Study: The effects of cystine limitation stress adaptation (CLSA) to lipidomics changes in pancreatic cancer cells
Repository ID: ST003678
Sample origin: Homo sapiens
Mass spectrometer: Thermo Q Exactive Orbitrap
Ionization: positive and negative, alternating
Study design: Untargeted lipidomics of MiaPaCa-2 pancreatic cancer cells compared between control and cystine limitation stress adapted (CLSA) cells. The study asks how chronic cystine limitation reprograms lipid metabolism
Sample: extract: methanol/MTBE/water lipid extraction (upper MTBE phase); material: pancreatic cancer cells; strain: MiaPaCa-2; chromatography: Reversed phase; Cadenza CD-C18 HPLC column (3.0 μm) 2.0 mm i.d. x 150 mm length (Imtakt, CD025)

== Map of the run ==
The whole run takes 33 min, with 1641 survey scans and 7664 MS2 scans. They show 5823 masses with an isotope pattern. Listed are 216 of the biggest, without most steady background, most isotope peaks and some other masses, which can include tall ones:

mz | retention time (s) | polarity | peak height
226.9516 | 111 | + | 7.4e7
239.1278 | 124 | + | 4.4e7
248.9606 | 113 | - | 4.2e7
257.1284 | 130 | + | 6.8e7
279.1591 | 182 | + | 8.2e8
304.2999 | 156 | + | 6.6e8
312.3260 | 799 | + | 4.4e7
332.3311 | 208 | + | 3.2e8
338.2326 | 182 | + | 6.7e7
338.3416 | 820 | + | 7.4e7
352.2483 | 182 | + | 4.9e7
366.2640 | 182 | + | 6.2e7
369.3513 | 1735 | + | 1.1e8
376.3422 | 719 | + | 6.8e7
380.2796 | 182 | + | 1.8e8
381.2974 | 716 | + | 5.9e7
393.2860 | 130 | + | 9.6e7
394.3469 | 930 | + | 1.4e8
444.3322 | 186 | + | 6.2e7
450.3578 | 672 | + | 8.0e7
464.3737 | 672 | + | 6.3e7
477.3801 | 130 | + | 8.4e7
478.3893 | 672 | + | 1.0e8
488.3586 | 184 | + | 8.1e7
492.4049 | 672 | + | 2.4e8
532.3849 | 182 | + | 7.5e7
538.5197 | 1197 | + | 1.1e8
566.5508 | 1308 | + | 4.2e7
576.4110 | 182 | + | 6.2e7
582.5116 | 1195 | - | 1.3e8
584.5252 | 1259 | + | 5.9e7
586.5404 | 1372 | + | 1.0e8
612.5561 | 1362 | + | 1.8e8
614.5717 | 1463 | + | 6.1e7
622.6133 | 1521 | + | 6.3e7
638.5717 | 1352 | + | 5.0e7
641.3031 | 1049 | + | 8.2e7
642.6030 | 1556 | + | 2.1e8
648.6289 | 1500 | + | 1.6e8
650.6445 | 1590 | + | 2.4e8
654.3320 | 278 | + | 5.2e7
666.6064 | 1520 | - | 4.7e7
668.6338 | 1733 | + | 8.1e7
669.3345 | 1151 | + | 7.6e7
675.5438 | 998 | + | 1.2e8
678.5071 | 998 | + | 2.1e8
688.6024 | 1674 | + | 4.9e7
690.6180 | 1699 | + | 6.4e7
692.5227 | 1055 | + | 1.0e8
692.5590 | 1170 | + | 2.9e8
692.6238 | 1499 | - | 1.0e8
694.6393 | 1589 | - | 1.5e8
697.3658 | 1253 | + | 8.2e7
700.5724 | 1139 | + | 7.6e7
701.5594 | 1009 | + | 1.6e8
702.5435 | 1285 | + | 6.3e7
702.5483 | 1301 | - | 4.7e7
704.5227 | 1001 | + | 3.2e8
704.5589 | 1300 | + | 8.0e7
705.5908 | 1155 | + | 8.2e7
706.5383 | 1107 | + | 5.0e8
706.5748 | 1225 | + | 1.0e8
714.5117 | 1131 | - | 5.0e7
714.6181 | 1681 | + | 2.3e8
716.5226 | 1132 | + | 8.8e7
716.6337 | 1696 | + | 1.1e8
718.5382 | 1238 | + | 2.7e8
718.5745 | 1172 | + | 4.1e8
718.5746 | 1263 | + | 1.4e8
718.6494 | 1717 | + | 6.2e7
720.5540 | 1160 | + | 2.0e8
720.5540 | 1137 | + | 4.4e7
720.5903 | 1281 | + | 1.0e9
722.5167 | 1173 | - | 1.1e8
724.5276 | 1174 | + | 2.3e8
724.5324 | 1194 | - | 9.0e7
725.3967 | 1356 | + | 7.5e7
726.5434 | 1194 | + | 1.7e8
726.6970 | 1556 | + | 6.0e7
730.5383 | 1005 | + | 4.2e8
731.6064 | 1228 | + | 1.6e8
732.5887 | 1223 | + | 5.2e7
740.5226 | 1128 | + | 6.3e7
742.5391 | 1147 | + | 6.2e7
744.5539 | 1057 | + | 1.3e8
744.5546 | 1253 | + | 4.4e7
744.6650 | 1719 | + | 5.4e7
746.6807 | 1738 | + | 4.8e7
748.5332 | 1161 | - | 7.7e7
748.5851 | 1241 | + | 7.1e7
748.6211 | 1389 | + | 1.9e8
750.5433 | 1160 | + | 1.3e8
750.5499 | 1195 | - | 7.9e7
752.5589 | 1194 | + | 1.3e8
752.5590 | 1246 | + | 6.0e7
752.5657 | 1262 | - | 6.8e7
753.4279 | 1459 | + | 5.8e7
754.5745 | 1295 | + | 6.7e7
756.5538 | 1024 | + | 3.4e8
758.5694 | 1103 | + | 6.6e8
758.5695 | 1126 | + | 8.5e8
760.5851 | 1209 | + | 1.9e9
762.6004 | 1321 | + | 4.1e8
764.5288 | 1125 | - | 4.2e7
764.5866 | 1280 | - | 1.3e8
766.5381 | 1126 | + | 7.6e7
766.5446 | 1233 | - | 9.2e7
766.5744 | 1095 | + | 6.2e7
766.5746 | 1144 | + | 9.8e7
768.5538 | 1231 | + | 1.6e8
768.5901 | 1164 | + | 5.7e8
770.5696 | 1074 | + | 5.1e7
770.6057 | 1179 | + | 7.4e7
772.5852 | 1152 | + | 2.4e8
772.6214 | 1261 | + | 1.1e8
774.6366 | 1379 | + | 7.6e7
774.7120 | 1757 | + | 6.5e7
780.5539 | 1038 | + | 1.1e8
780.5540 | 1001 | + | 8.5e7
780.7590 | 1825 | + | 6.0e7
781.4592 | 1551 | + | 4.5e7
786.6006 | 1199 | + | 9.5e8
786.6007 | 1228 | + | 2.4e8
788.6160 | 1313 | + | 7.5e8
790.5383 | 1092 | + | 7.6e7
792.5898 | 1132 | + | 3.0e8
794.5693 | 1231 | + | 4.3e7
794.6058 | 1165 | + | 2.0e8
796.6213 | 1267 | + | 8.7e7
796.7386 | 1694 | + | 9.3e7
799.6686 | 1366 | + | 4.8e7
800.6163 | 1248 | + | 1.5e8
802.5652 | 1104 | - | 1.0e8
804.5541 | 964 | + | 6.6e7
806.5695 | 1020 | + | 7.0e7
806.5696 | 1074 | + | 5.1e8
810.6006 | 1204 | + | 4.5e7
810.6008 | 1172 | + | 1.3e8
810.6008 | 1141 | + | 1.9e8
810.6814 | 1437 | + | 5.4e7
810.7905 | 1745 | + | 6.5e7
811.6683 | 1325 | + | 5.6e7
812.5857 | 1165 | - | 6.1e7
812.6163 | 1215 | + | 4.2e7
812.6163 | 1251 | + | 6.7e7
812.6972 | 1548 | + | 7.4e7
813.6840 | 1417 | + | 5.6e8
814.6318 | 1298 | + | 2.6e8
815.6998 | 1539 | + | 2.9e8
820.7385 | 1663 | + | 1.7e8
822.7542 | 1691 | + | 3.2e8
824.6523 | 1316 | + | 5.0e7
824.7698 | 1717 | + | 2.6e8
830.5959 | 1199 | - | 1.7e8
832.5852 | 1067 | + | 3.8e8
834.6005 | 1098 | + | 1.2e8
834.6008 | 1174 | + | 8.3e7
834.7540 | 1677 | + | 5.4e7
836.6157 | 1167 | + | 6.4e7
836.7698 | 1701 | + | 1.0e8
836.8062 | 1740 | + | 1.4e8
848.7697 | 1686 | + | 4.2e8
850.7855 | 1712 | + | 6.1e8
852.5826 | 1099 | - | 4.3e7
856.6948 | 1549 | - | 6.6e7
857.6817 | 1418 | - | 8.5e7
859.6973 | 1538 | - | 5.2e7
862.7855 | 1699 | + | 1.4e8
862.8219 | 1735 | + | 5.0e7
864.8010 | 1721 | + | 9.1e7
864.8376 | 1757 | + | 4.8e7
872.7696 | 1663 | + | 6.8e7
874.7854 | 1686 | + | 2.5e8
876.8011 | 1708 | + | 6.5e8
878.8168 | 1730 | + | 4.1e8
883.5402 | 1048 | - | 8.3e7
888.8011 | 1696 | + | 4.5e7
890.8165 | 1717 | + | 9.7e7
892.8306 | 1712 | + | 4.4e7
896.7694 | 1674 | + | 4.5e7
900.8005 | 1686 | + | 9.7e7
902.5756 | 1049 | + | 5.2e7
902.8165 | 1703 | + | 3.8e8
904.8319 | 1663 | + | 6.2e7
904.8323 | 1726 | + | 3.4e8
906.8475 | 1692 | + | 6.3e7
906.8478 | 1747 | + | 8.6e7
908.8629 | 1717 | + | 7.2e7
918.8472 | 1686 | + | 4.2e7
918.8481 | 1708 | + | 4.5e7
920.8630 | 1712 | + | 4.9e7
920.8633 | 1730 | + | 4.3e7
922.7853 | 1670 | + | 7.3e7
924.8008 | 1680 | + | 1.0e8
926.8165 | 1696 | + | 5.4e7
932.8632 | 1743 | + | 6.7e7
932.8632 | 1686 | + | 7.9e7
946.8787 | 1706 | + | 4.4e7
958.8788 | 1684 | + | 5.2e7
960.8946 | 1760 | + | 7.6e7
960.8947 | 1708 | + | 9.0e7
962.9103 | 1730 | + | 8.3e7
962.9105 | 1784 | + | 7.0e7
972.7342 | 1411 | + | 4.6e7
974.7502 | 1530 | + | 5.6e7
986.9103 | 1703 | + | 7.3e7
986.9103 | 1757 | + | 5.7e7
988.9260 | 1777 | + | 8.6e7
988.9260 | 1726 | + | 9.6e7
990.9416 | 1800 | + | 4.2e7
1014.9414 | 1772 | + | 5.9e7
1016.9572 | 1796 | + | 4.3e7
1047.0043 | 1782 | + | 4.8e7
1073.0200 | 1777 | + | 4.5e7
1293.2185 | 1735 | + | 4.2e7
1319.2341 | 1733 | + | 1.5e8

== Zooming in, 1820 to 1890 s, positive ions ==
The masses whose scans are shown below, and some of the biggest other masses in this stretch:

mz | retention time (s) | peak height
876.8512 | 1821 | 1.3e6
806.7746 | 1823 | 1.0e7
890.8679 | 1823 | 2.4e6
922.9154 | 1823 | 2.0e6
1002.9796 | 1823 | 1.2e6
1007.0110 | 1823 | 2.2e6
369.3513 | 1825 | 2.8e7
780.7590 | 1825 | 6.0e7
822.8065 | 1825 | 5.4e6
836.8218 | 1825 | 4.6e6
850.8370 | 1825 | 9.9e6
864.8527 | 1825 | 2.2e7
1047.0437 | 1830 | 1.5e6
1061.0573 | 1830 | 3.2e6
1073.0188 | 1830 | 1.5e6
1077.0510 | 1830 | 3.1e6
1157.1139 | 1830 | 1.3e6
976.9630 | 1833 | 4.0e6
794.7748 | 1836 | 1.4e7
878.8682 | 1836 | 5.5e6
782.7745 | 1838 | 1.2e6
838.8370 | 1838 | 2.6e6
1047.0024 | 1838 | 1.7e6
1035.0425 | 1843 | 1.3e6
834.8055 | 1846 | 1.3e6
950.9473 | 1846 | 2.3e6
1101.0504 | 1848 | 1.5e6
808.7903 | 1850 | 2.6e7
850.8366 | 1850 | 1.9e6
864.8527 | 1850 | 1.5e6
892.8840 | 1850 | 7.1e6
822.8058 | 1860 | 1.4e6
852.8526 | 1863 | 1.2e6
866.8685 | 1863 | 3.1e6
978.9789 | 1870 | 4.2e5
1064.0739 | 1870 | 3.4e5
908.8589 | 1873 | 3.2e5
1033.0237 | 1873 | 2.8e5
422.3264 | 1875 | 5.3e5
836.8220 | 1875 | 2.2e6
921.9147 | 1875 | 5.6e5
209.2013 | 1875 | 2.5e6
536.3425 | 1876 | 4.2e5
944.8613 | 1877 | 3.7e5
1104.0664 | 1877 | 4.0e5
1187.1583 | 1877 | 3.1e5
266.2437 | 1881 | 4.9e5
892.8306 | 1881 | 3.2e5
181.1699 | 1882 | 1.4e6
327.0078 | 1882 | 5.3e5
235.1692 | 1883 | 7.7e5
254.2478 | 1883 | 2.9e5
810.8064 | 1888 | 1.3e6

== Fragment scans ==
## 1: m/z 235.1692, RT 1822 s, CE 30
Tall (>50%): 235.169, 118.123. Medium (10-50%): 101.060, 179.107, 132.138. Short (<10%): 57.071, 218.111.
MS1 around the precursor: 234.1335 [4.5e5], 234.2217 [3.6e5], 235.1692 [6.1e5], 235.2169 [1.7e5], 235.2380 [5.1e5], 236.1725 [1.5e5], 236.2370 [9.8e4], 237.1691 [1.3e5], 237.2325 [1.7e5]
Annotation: C15H23O2+; most likely C15H22O2 as [M+H]+. No structure assigned. The spectrum may be mixed.

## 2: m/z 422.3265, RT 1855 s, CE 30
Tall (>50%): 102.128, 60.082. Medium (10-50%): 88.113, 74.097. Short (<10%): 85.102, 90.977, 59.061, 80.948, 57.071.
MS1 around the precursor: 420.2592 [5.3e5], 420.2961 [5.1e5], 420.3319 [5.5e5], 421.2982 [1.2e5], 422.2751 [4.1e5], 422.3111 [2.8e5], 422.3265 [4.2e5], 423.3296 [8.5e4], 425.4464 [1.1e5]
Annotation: Tentative composition C25H44NO4+. (p = 0.73) The spectrum may be mixed.
Assigned peaks:
- m/z 102.128 C6H16N+
- m/z 88.113 C5H14N+
- m/z 85.102 C6H13+
- m/z 74.097 C4H12N+
- m/z 60.082 C3H10N+

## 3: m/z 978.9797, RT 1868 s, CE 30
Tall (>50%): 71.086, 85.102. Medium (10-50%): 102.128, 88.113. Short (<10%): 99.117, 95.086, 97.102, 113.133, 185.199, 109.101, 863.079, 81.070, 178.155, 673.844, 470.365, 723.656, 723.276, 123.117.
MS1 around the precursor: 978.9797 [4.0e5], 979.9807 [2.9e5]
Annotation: Fragments with one fitting formula: 102.128 C6H16N+, 99.117 C7H15+, 97.102 C7H13+, 95.086 C7H11+, 88.113 C5H14N+, 85.102 C6H13+, 71.086 C5H11+. Formula: undetermined. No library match.

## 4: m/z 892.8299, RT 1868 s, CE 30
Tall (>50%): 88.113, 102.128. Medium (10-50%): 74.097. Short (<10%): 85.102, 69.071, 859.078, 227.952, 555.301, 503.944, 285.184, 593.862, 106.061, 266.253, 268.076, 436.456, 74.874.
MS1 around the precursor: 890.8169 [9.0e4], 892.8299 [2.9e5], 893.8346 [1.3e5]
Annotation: Fragments with one fitting formula: 102.128 C6H16N+, 88.113 C5H14N+, 85.102 C6H13+, 74.097 C4H12N+, 69.071 C5H9+. Formula: undetermined. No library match.

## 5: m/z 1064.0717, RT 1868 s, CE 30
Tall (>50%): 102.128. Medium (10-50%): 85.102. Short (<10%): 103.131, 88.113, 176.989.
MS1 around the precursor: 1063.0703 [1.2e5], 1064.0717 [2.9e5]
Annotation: Fragments with one fitting formula: 102.128 C6H16N+, 85.102 C6H13+. Formula: undetermined. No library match.

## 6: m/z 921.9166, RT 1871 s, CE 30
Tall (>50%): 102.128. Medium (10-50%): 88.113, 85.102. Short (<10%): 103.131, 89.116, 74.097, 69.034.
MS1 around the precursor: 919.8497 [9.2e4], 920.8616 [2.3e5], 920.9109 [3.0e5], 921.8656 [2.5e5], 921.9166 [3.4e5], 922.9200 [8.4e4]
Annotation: Fragments with one fitting formula: 102.128 C6H16N+, 88.113 C5H14N+, 85.102 C6H13+. Formula: undetermined. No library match.

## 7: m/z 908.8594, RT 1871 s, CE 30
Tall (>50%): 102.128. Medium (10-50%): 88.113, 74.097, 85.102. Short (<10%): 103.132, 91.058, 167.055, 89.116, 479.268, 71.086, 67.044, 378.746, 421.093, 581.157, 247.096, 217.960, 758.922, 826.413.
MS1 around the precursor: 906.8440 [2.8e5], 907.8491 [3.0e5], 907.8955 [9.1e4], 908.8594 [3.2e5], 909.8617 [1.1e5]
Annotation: Tentative composition C57H114NO6+. (p = 0.79).
Assigned peaks:
- m/z 85.102 C6H13+

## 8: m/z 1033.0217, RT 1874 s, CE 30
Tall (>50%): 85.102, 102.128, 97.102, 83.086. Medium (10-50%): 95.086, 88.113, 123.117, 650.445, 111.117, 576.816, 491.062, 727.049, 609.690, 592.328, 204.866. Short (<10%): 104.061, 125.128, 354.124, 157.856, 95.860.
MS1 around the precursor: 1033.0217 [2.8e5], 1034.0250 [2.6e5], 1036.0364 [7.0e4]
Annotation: Fragments with one fitting formula: 123.117 C9H15+, 111.117 C8H15+, 102.128 C6H16N+, 97.102 C7H13+, 95.086 C7H11+, 88.113 C5H14N+, 85.102 C6H13+, 83.086 C6H11+. Formula: undetermined. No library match.

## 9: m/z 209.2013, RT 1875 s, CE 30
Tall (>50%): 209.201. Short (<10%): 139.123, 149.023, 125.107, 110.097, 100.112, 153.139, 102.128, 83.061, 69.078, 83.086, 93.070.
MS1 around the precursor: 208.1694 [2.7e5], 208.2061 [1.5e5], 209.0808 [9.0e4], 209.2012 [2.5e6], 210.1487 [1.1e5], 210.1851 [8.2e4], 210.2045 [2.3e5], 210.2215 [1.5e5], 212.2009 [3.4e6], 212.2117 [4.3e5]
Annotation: Tentative composition C13H25N2+. (p = 0.87).
Assigned peaks:
- m/z 209.201 precursor
- m/z 153.139 C9H17N2+ (C4H8 lost)
- m/z 139.123 C8H15N2+ (C5H10 lost)
- m/z 125.107 C7H13N2+ (C6H12 lost)
- m/z 110.097 C7H12N+ (C6H13N lost)
- m/z 102.128 C6H16N+ (C7H9N lost)
- m/z 100.112 C6H14N+ (C7H11N lost)
- m/z 93.070 C7H9+ (C6H16N2 lost)
- m/z 83.086 C6H11+ (C7H14N2 lost)
- m/z 83.061 C4H7N2+ (C9H18 lost)

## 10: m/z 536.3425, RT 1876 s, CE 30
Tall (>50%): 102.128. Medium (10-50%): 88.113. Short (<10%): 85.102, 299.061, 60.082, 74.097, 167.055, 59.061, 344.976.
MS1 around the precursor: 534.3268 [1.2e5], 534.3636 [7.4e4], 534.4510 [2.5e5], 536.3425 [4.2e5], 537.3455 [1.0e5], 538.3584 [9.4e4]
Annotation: Tentative formulas, best first: C26H50NO10+ 0.83. If C26H50NO10+: assigned product ions: 167.055 C5H11O6+, 85.102 C6H13+. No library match.

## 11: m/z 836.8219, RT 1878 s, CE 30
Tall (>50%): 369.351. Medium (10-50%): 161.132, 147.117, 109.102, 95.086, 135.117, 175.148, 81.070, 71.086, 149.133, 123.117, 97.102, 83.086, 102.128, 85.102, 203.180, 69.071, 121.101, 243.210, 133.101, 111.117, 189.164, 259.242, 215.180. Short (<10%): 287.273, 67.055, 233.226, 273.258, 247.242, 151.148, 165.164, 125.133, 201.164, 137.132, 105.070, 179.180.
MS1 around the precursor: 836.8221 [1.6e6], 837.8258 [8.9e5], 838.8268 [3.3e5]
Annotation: C57H106NO2+; most likely C57H102O2 as [M+NH4]+. No structure assigned. (p = 0.92). Likely class: Steroids and steroid derivatives.
Assigned peaks:
- m/z 369.351 C27H45+
- m/z 287.273 C21H35+
- m/z 273.258 C20H33+
- m/z 259.242 C19H31+
- m/z 247.242 C18H31+
- m/z 243.210 C18H27+
- m/z 233.226 C17H29+
- m/z 215.180 C16H23+
- m/z 203.180 C15H23+
- m/z 201.164 C15H21+
- m/z 189.164 C14H21+
- m/z 179.180 C13H23+
- m/z 175.148 C13H19+
- m/z 165.164 C12H21+
- m/z 161.132 C12H17+
- m/z 151.148 C11H19+
- m/z 149.133 C11H17+
- m/z 147.117 C11H15+
- m/z 137.132 C10H17+
- m/z 135.117 C10H15+
- m/z 133.101 C10H13+
- m/z 125.133 C9H17+
- m/z 123.117 C9H15+
- m/z 121.101 C9H13+
- m/z 111.117 C8H15+
- m/z 109.102 C8H13+
- m/z 105.070 C8H9+
- m/z 97.102 C7H13+
- m/z 95.086 C7H11+
- m/z 85.102 C6H13+
- m/z 83.086 C6H11+
- m/z 81.070 C6H9+
- m/z 71.086 C5H11+
- m/z 69.071 C5H9+
- m/z 67.055 C5H7+

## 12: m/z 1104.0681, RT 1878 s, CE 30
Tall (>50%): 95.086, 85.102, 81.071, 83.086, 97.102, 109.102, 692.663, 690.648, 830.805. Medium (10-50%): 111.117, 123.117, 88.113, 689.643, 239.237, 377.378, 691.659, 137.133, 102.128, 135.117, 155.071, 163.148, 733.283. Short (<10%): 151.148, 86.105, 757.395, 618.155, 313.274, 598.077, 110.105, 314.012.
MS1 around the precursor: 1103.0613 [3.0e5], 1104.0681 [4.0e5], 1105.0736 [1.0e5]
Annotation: Composition C71H140NO6+; not identified further. (p = 0.95) Likely class: Glycerolipids. The selected precursor is its M+1 isotope peak.

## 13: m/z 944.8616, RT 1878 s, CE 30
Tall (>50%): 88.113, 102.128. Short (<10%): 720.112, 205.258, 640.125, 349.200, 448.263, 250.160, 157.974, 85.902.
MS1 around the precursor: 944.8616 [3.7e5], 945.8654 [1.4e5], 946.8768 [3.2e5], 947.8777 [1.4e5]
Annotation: Fragments with one fitting formula: 102.128 C6H16N+, 88.113 C5H14N+. Formula: undetermined. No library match.

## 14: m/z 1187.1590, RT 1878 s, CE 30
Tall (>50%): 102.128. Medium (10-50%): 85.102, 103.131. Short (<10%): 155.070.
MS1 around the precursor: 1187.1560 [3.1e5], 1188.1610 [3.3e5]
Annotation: Fragments with one fitting formula: 155.070 C8H11O3+, 102.128 C6H16N+, 85.102 C6H13+. Formula: undetermined. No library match.

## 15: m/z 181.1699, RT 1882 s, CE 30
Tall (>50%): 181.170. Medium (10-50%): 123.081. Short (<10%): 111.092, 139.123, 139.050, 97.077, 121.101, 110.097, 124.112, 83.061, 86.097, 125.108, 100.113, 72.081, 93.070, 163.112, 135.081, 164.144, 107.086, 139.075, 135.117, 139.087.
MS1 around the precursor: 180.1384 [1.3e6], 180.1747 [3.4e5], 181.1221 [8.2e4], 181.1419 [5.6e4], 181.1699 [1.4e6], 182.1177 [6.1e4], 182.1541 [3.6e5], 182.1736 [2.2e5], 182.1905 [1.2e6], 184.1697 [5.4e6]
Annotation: Tentative composition C11H21N2+. This spectrum alone may not be enough to confirm it. (p = 0.78).
Assigned peaks:
- m/z 181.170 precursor
- m/z 164.144 C11H18N+ (NH3 lost)
- m/z 139.123 C8H15N2+ (C3H6 lost)
- m/z 135.117 C10H15+ (CH6N2 lost)
- m/z 125.108 C7H13N2+ (C4H8 lost)
- m/z 124.112 C8H14N+ (C3H7N lost)
- m/z 121.101 C9H13+ (C2H8N2 lost)
- m/z 111.092 C6H11N2+ (C5H10 lost)
- m/z 110.097 C7H12N+ (C4H9N lost)
- m/z 107.086 C8H11+ (C3H10N2 lost)
- m/z 100.113 C6H14N+ (C5H7N lost)
- m/z 97.077 C5H9N2+ (C6H12 lost)
- m/z 93.070 C7H9+ (C4H12N2 lost)
- m/z 86.097 C5H12N+ (C6H9N lost)
- m/z 83.061 C4H7N2+ (C7H14 lost)
- m/z 72.081 C4H10N+ (C7H11N lost)

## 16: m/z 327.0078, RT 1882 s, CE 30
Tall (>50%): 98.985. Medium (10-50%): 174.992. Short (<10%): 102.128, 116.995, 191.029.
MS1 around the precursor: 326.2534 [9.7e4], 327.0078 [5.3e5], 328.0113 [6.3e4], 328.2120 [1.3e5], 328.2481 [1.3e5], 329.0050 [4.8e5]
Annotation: Tentative composition C9H19Cl3O4P+.

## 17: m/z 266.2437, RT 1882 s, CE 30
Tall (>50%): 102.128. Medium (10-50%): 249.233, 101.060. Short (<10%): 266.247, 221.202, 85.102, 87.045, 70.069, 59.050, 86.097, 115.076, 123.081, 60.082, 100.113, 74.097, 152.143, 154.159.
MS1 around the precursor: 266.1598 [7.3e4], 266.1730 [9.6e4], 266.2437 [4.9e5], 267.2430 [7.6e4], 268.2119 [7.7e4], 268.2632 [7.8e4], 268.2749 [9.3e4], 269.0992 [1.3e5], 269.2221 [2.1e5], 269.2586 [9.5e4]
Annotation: Fragments with one fitting formula: 102.128 C6H16N+, 59.050 C3H7O+. Formula: undetermined. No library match.

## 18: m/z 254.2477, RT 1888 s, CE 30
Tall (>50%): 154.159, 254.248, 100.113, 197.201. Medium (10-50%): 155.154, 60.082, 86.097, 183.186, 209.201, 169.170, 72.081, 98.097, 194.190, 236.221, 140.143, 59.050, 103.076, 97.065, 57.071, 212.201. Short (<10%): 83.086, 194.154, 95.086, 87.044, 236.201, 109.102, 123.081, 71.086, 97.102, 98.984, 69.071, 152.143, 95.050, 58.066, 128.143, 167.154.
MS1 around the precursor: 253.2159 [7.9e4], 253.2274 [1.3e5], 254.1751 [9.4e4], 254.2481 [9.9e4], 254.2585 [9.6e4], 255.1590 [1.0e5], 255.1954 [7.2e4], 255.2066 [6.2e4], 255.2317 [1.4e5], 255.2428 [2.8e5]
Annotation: Tentative composition C16H32NO+. (p = 0.53) The spectrum may be mixed.
Assigned peaks:
- m/z 254.248 precursor
- m/z 212.201 C13H26NO+ (C3H6 lost)
- m/z 194.190 C13H24N+ (C3H8O lost)
- m/z 154.159 C10H20N+ (C6H12O lost)
- m/z 152.143 C10H18N+ (C6H14O lost)
- m/z 140.143 C9H18N+ (C7H14O lost)
- m/z 128.143 C8H18N+ (C8H14O lost)
- m/z 123.081 C8H11O+
- m/z 109.102 C8H13+ (C8H19NO lost)
- m/z 100.113 C6H14N+ (C10H18O lost)
- m/z 98.097 C6H12N+ (C10H20O lost)
- m/z 97.102 C7H13+ (C9H19NO lost)
- m/z 97.065 C6H9O+ (C10H23N lost)
- m/z 95.086 C7H11+ (C9H21NO lost)
- m/z 95.050 C6H7O+
- m/z 86.097 C5H12N+ (C11H20O lost)
- m/z 83.086 C6H11+ (C10H21NO lost)
- m/z 72.081 C4H10N+ (C12H22O lost)
- m/z 71.086 C5H11+ (C11H21NO lost)
- m/z 69.071 C5H9+ (C11H23NO lost)
- m/z 60.082 C3H10N+ (C13H22O lost)
- m/z 59.050 C3H7O+ (C13H25N lost)
- m/z 58.066 C3H8N+ (C13H24O lost)
- m/z 57.071 C4H9+ (C12H23NO lost)

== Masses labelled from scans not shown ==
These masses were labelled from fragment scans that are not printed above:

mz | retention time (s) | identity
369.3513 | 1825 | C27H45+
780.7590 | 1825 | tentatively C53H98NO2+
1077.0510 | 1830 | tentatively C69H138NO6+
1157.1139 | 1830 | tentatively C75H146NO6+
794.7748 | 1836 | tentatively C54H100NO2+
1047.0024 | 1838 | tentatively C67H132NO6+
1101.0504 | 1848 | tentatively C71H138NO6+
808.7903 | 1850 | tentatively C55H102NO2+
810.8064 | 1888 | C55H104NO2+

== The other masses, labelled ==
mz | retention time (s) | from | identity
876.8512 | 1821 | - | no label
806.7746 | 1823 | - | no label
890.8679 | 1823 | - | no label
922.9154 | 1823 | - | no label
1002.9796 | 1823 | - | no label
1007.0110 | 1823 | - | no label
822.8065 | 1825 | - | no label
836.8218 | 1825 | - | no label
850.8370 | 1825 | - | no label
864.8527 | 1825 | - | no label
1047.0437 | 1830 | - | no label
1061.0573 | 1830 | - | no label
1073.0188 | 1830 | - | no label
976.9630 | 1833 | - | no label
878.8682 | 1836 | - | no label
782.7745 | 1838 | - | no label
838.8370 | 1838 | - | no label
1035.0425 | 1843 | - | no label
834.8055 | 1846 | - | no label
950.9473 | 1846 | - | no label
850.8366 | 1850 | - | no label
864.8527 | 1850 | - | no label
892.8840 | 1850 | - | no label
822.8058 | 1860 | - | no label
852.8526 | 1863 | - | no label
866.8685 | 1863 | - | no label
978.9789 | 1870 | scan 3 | no label
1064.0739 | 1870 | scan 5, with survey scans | probably an isotope peak of 1063.0702
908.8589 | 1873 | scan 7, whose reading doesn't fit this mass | no label
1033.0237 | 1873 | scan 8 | no label
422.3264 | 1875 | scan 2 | tentatively C25H44NO4+ (the spectrum may be mixed)
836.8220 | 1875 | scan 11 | probably C57H102O2 [M+NH4]+
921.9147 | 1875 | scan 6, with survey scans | probably an isotope peak of 920.9120
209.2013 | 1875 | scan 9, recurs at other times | tentatively C13H25N2+ (perhaps background, or a peak's tail)
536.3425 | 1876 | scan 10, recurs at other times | no label (perhaps background, or a peak's tail)
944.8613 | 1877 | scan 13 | no label
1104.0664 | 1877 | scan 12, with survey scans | probably an isotope peak of 1103.0629
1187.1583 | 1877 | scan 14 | no label
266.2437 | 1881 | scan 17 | no label
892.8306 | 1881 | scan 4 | no label
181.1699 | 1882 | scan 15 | tentatively C11H21N2+
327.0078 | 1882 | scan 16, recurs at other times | tentatively C9H19Cl3O4P+ (perhaps background, or a peak's tail)
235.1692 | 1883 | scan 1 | probably C15H22O2 [M+H]+ (the spectrum may be mixed)
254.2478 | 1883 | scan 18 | tentatively C16H32NO+ (the spectrum may be mixed)